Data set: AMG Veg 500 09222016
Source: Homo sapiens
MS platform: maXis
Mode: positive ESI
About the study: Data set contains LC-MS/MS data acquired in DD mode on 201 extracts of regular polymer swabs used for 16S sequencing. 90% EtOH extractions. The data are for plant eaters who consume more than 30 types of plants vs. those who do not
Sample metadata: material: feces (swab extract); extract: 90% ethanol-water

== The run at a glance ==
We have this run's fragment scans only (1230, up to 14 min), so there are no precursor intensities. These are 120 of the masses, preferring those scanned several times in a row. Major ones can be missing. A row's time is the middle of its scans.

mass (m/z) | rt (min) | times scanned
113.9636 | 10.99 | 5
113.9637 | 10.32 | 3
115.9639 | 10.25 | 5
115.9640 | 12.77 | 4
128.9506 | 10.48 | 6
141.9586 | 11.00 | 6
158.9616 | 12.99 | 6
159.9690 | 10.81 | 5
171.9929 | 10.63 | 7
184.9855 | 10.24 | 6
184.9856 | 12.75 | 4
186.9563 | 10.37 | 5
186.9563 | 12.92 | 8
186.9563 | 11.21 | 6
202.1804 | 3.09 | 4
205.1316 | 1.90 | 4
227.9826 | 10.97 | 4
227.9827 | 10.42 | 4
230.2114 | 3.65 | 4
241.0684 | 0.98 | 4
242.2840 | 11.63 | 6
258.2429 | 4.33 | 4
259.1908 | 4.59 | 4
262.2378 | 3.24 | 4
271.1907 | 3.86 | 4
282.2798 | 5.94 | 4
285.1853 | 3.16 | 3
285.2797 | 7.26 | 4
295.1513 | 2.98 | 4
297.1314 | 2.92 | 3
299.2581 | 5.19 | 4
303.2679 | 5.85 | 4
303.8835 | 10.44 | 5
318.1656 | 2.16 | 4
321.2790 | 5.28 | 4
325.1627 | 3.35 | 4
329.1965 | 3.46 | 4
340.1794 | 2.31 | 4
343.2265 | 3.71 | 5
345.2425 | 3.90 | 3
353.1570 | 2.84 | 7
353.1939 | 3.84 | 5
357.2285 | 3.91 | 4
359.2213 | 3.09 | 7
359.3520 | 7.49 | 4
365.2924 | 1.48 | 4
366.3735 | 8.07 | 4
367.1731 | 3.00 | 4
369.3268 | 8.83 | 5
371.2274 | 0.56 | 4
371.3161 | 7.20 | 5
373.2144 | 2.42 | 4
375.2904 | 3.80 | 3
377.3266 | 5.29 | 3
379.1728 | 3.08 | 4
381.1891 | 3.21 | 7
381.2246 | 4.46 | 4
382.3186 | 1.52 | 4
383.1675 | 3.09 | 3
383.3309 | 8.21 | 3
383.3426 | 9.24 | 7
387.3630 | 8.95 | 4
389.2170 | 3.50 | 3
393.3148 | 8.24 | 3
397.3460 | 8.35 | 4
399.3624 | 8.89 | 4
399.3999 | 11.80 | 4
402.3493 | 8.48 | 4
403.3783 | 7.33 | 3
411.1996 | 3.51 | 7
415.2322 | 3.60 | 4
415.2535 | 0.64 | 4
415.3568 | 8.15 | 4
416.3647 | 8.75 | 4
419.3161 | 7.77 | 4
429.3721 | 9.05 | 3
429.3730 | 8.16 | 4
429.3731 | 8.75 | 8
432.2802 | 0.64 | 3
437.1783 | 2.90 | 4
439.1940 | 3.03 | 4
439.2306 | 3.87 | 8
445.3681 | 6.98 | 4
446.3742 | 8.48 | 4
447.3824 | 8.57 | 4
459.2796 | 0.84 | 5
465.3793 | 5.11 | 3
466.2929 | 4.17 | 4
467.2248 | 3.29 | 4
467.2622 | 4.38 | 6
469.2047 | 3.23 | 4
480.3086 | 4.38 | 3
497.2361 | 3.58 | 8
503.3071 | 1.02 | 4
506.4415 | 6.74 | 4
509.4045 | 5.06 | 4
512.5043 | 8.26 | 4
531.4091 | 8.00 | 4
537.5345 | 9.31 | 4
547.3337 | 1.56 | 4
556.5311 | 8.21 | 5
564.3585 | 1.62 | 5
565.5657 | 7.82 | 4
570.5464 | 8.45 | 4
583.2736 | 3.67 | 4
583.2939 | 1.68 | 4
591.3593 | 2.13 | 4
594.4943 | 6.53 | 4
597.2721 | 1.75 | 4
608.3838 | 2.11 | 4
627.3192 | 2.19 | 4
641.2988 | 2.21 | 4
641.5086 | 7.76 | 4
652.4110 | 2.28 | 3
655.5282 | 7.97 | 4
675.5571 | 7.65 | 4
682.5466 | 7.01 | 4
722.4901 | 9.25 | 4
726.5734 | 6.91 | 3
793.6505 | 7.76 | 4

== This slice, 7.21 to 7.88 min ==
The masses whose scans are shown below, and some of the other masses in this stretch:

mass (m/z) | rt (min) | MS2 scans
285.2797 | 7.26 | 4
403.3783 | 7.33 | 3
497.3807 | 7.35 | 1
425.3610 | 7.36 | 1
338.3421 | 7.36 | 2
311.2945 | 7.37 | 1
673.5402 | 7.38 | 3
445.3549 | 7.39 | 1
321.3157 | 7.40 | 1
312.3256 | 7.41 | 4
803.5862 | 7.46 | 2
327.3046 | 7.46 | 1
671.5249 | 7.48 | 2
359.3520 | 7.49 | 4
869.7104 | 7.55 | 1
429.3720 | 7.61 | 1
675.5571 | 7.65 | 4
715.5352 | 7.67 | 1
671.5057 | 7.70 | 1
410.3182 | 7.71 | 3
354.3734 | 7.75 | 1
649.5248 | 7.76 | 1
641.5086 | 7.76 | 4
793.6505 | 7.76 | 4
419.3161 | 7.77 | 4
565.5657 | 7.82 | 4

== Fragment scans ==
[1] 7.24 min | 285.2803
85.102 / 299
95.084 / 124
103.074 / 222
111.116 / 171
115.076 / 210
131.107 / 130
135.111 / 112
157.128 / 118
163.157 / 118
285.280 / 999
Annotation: Assigned ions: 131.107 C7H15O2+, 115.076 C6H11O2+, 111.116 C8H15+, 85.102 C6H13+. Ion C18H37O2+, likely [M+H]+ of C18H36O2; structure open.

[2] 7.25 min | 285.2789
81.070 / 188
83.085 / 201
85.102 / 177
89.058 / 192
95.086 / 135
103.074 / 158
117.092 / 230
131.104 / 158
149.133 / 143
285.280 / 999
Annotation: Ion C18H37O2+, likely [M+H]+ of C18H36O2; structure open.

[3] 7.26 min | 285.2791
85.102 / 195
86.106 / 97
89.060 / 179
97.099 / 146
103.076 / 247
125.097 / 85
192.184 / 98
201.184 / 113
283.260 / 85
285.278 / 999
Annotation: Fragment formulas: 201.184 C12H25O2+, 125.097 C8H13O+, 103.076 C5H11O2+, 85.102 C6H13+. The ion is C18H37O2+.

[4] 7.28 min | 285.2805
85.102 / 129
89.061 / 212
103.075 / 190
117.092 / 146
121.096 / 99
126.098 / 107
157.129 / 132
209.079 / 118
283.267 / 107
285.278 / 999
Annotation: The ion is C18H37O2+. A better scan would help confirm this.

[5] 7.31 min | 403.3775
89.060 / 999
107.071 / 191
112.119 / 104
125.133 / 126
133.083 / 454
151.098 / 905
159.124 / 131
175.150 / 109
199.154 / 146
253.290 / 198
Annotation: The ion is C24H51O4+. A better scan would help confirm this.

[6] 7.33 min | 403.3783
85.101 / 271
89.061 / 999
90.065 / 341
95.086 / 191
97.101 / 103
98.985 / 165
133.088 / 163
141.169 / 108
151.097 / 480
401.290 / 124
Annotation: Assigned product ions: 151.097 C6H15O4+, 85.101 C6H13+. Ion C24H51O4+, likely [M+H]+ of C24H50O4; structure open.
Chance of each structure for C24H50O4 [M+H]+: 2-[2-(2-octadecoxyethoxy)ethoxy]ethanol, CCCCCCCCCCCCCCCCCCOCCOCCOCCO, p=0.38 | none of these, p=0.62

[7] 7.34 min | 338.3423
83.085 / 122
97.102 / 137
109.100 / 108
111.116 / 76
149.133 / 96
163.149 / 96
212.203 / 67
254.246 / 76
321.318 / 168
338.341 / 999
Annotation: Fragment formulas: 163.149 C12H19+, 149.133 C11H17+, 111.116 C8H15+, 97.102 C7H13+, 83.085 C6H11+. The ion is C22H44NO+.

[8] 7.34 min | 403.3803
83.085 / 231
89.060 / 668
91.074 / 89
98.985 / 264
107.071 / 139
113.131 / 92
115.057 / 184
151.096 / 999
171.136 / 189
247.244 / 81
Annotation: Ion C24H51O4+, likely [M+H]+ of C24H50O4; structure open. A better scan would help confirm this.
Chance of each structure for C24H50O4 [M+H]+: 2-[2-(2-octadecoxyethoxy)ethoxy]ethanol, CCCCCCCCCCCCCCCCCCOCCOCCOCCO, p=0.31 | 1-[2-[2-(2-nonoxyethoxy)ethoxy]ethoxy]nonane, CCCCCCCCCOCCOCCOCCOCCCCCCCCC, p=0.03 | none of these, p=0.66

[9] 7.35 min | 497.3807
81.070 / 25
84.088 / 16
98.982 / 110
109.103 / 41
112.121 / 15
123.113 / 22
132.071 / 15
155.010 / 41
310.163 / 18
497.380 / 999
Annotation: Low-mass fragments fit 81.070 C6H9+. Formula: undetermined. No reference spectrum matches.

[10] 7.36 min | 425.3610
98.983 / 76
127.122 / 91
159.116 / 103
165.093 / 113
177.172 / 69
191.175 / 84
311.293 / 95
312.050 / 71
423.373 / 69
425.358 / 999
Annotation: Comes out with scan 6, and the two masses fit one molecule, C24H50O4, as [M+H]+ there and [M+Na]+ here. The ion is then C24H50NaO4+.

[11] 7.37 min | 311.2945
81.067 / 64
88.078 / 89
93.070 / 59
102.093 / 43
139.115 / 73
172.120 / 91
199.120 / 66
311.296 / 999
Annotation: Best ion formula, uncertain: C20H39O2+.

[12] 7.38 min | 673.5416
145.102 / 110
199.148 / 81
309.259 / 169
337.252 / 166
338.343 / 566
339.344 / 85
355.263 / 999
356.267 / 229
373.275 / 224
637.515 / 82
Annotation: Peaks explained: 373.275 C24H37O3+, 355.263 C24H35O2+, 337.252 C24H33O+, 309.259 C23H33+, 199.148 C15H19+, 145.102 C11H13+. Ion C42H73O6+, likely [M+H]+ of C42H72O6; structure open. Likely class: Steroids and steroid derivatives.

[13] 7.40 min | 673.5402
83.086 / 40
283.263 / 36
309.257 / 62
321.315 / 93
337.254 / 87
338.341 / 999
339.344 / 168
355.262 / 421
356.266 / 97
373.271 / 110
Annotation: The ion is C42H73O6+. A better scan would help confirm this. Much of the strong signal is not assigned to this ion.

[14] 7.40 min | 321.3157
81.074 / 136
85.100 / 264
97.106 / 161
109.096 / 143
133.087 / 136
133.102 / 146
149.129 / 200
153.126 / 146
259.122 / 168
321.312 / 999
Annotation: Formula: undetermined. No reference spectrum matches.

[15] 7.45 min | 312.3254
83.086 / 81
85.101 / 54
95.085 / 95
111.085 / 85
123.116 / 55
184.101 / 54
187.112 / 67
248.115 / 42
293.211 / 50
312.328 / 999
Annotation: Peaks explained: 95.085 C7H11+, 83.086 C6H11+. Best ion formula, uncertain: C20H42NO+.

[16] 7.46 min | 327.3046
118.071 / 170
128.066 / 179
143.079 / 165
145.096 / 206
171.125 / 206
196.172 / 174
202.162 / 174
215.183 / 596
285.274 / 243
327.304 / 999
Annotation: Formula: undetermined. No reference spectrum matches.

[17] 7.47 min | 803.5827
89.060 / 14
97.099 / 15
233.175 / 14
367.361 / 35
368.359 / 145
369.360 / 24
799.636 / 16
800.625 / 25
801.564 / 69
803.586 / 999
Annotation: Low-mass fragments fit 89.060 C4H9O2+. Formula: undetermined. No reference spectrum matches.

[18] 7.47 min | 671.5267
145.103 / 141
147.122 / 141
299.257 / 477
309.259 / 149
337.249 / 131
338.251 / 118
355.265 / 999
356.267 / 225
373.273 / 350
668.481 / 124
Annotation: Assigned ions: 355.265 C24H35O2+, 299.257 C18H35O3+. Ion C42H71O6+, likely [M+H]+ of C42H70O6; structure open. Likely class: Steroids and steroid derivatives.

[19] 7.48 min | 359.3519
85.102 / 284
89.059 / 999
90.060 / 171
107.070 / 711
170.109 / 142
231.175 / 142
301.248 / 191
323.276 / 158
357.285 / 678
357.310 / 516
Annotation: Fragments: 107.070 C4H11O3+, 85.102 C6H13+. Best ion formula, uncertain: C22H47O3+.

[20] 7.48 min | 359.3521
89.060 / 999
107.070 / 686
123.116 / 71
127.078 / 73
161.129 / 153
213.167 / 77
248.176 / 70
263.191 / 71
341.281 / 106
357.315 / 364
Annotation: Ion C22H47O3+, likely [M+H]+ of C22H46O3; structure open. A better scan would help confirm this.
Chance of each structure for C22H46O3 [M+H]+: 2-(2-octadecoxyethoxy)ethanol, CCCCCCCCCCCCCCCCCCOCCOCCO, p=0.39 | 2-[2-(16-methylheptadecoxy)ethoxy]ethanol, CC(C)CCCCCCCCCCCCCCCOCCOCCO, p=0.04 | none of these, p=0.57

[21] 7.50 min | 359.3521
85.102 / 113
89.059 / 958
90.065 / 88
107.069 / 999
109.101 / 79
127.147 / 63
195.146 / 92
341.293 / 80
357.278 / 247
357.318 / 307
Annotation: Ion C22H47O3+, likely [M+H]+ of C22H46O3; structure open. A better scan would help confirm this.
Chance of each structure for C22H46O3 [M+H]+: 2-(2-octadecoxyethoxy)ethanol, CCCCCCCCCCCCCCCCCCOCCOCCO, p=0.39 | 2-[2-(16-methylheptadecoxy)ethoxy]ethanol, CC(C)CCCCCCCCCCCCCCCOCCOCCO, p=0.04 | none of these, p=0.57

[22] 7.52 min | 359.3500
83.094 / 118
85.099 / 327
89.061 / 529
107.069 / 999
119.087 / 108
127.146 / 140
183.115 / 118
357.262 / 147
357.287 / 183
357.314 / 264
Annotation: Best ion formula, uncertain: C22H47O3+. A better scan would help confirm this.

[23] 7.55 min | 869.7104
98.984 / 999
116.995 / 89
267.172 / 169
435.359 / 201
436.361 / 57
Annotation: Ion C48H103O8P2+, likely [2M+H]+ of C24H51O4P; structure open. This ion alone may not settle the call.

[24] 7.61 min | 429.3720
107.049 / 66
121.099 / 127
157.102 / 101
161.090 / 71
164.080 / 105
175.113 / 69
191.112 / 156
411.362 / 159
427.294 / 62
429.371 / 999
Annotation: Neutral losses: H2O to 411.362. Assigned product ions: 411.362 C29H47O+, 175.113 C12H15O+, 107.049 C7H7O+. The ion is C29H49O2+.

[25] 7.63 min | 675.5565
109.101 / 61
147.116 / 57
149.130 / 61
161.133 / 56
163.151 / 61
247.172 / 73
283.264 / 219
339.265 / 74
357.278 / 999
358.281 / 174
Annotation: Best ion formula, uncertain: C42H75O6+. A better scan would help confirm this.

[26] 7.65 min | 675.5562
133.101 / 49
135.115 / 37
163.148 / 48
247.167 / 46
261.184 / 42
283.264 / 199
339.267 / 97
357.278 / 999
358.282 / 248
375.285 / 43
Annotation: Peaks explained: 357.278 C24H37O2+, 339.267 C24H35O+, 283.264 C18H35O2+, 133.101 C10H13+. Ion C42H75O6+, likely [M+H]+ of C42H74O6; structure open. Likely class: Steroids and steroid derivatives.
Chance of each structure for C42H74O6 [M+H]+: CCCCCCC(O)CCCCCCCCCCC(=O)OC1CCC2(C)C(CCC3C2CC(O)C2(C)C(C(C)CCC(=O)O)CCC32)C1 (in silico), p=0.08 | CCCCCCC(O)CCCCCCCCCCC(=O)OC1CCC2(C)C(C1)CC(O)C1C2CCC2(C)C(C(C)CCC(=O)O)CCC12 (in silico), p=0.06 | none of these, p=0.86

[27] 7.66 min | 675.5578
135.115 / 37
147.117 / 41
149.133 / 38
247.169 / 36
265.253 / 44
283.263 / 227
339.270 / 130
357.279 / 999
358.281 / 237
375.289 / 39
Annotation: Assigned product ions: 357.279 C24H37O2+, 283.263 C18H35O2+. Ion C42H75O6+, likely [M+H]+ of C42H74O6; structure open.
Chance of each structure for C42H74O6 [M+H]+: CCCCCCC(O)CCCCCCCCCCC(=O)OC1CCC2(C)C(CCC3C2CC(O)C2(C)C(C(C)CCC(=O)O)CCC32)C1 (in silico), p=0.08 | CCCCCCC(O)CCCCCCCCCCC(=O)OC1CCC2(C)C(C1)CC(O)C1C2CCC2(C)C(C(C)CCC(=O)O)CCC12 (in silico), p=0.06 | none of these, p=0.86

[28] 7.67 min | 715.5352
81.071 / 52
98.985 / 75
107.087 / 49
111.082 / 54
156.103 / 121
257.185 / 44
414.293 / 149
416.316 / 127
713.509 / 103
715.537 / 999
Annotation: Best ion formula, uncertain: C38H76NaO10+. This ion alone may not settle the call.

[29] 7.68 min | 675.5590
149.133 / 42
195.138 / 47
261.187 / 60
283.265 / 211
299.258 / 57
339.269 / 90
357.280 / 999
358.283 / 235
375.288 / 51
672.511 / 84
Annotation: Peaks explained: 375.288 C24H39O3+, 357.280 C24H37O2+, 339.269 C24H35O+, 299.258 C18H35O3+, 195.138 C12H19O2+, 149.133 C11H17+. Ion C42H75O6+, likely [M+H]+ of C42H74O6; structure open. Likely class: Steroids and steroid derivatives.
Chance of each structure for C42H74O6 [M+H]+: CCCCCCC(O)CCCCCCCCCCC(=O)OC1CCC2(C)C(CCC3C2CC(O)C2(C)C(C(C)CCC(=O)O)CCC32)C1 (in silico), p=0.08 | CCCCCCC(O)CCCCCCCCCCC(=O)OC1CCC2(C)C(C1)CC(O)C1C2CCC2(C)C(C(C)CCC(=O)O)CCC12 (in silico), p=0.06 | none of these, p=0.86

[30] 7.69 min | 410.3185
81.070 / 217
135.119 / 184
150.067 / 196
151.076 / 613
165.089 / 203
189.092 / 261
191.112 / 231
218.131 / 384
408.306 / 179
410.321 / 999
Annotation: Low-mass fragments fit 81.070 C6H9+. Formula: undetermined. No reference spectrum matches.

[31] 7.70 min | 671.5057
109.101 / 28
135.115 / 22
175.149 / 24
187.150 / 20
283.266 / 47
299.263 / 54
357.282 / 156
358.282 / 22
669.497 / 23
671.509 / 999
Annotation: Low-mass fragments fit 109.101 C8H13+. Formula: undetermined. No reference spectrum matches.

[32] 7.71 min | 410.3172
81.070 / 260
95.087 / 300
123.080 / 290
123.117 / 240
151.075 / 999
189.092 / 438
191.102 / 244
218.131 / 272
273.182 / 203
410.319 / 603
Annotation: Low-mass fragments fit 123.117 C9H15+, 81.070 C6H9+. Formula: undetermined. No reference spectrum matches.

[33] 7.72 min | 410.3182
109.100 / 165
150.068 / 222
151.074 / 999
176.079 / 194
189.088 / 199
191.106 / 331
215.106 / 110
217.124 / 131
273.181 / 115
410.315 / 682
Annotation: Low-mass fragments fit 109.100 C8H13+. Formula: undetermined. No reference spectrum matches.

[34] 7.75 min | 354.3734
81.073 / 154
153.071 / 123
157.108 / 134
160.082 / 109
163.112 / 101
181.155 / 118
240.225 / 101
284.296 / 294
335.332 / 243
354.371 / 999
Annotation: Best ion formula, uncertain: C23H48NO+.

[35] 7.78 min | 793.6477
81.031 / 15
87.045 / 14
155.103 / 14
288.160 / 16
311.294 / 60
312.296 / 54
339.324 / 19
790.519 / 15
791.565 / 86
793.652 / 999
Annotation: Formula: undetermined. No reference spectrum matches.

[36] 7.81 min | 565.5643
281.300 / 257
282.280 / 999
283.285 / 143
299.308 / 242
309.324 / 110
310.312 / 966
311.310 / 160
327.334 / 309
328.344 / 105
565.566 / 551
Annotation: Best ion formula, uncertain: C36H73N2O2+. This spectrum alone may not be enough to confirm it.
Chance of each structure for C36H72N2O2 [M+H]+: N-[2-(hexadecanoylamino)ethyl]octadecanamide, CCCCCCCCCCCCCCCCCC(=O)NCCNC(=O)CCCCCCCCCCCCCCC, p=0.08 | CCCCCCCCCCCCCCCC(=O)NCCN(CC)C(=O)CCCCCCCCCCCCCCC (in silico), p=0.04 | none of these, p=0.88

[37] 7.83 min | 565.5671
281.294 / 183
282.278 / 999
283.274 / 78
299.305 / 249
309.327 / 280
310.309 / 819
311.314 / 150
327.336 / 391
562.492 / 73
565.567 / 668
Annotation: Fragments: 310.309 C20H40NO+, 282.278 C18H36NO+. Tentatively N-[2-(hexadecanoylamino)ethyl]octadecanamide, CCCCCCCCCCCCCCCCCC(=O)NCCNC(=O)CCCCCCCCCCCCCCC or a related isomer (C36H72N2O2, [M+H]+).
Chance of each structure for C36H72N2O2 [M+H]+: N-[2-(hexadecanoylamino)ethyl]octadecanamide, CCCCCCCCCCCCCCCCCC(=O)NCCNC(=O)CCCCCCCCCCCCCCC, p=0.50 | none of these, p=0.50

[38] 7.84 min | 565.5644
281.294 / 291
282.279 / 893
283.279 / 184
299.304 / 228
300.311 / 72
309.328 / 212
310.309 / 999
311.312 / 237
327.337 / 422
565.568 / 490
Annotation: Fragments: 327.337 C20H43N2O+, 310.309 C20H40NO+, 309.328 C20H41N2+, 299.304 C18H39N2O+, 282.279 C18H36NO+, 281.294 C18H37N2+. Ion C36H73N2O2+, likely [M+H]+ of C36H72N2O2; structure open.
Chance of each structure for C36H72N2O2 [M+H]+: N-[2-(hexadecanoylamino)ethyl]octadecanamide, CCCCCCCCCCCCCCCCCC(=O)NCCNC(=O)CCCCCCCCCCCCCCC, p=0.50 | none of these, p=0.50

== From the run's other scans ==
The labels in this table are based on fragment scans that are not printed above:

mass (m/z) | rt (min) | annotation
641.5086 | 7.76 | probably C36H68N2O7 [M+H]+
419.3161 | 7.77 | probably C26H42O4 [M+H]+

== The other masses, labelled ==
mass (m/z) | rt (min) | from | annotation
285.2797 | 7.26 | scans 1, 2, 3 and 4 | probably C18H36O2 [M+H]+
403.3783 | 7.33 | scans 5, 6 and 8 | probably C24H50O4 [M+H]+
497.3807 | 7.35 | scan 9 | unassigned
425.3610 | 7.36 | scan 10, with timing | probably [M+Na]+ of the molecule that gives 403.3783 (C24H50O4)
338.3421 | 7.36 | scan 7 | probably C22H44NO+
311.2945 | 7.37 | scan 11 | tentatively C20H39O2+
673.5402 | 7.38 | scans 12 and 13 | probably C42H72O6 [M+H]+
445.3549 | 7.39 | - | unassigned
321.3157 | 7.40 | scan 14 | unassigned
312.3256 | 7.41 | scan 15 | tentatively C20H42NO+
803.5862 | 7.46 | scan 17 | unassigned
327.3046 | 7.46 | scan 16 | unassigned
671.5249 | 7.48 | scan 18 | probably C42H70O6 [M+H]+
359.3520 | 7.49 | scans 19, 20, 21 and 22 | probably C22H46O3 [M+H]+
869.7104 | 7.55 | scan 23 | probably C24H51O4P [2M+H]+
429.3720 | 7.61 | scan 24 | probably C29H49O2+
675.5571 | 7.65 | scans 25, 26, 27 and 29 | probably C42H74O6 [M+H]+
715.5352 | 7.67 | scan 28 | tentatively C38H76NaO10+
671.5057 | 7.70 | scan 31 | unassigned
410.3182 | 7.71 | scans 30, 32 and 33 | unassigned
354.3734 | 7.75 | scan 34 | tentatively C23H48NO+
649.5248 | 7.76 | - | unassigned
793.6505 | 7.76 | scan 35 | unassigned
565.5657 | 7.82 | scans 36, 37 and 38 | tentatively N-[2-(hexadecanoylamino)ethyl]octadecanamide or an isomer, C36H72N2O2 [M+H]+, usually a lab contaminant

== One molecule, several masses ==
- At 7.33 min, 2 masses probably come from one molecule, C24H50O4: 403.3783 [M+H]+ and 425.3610 [M+Na]+.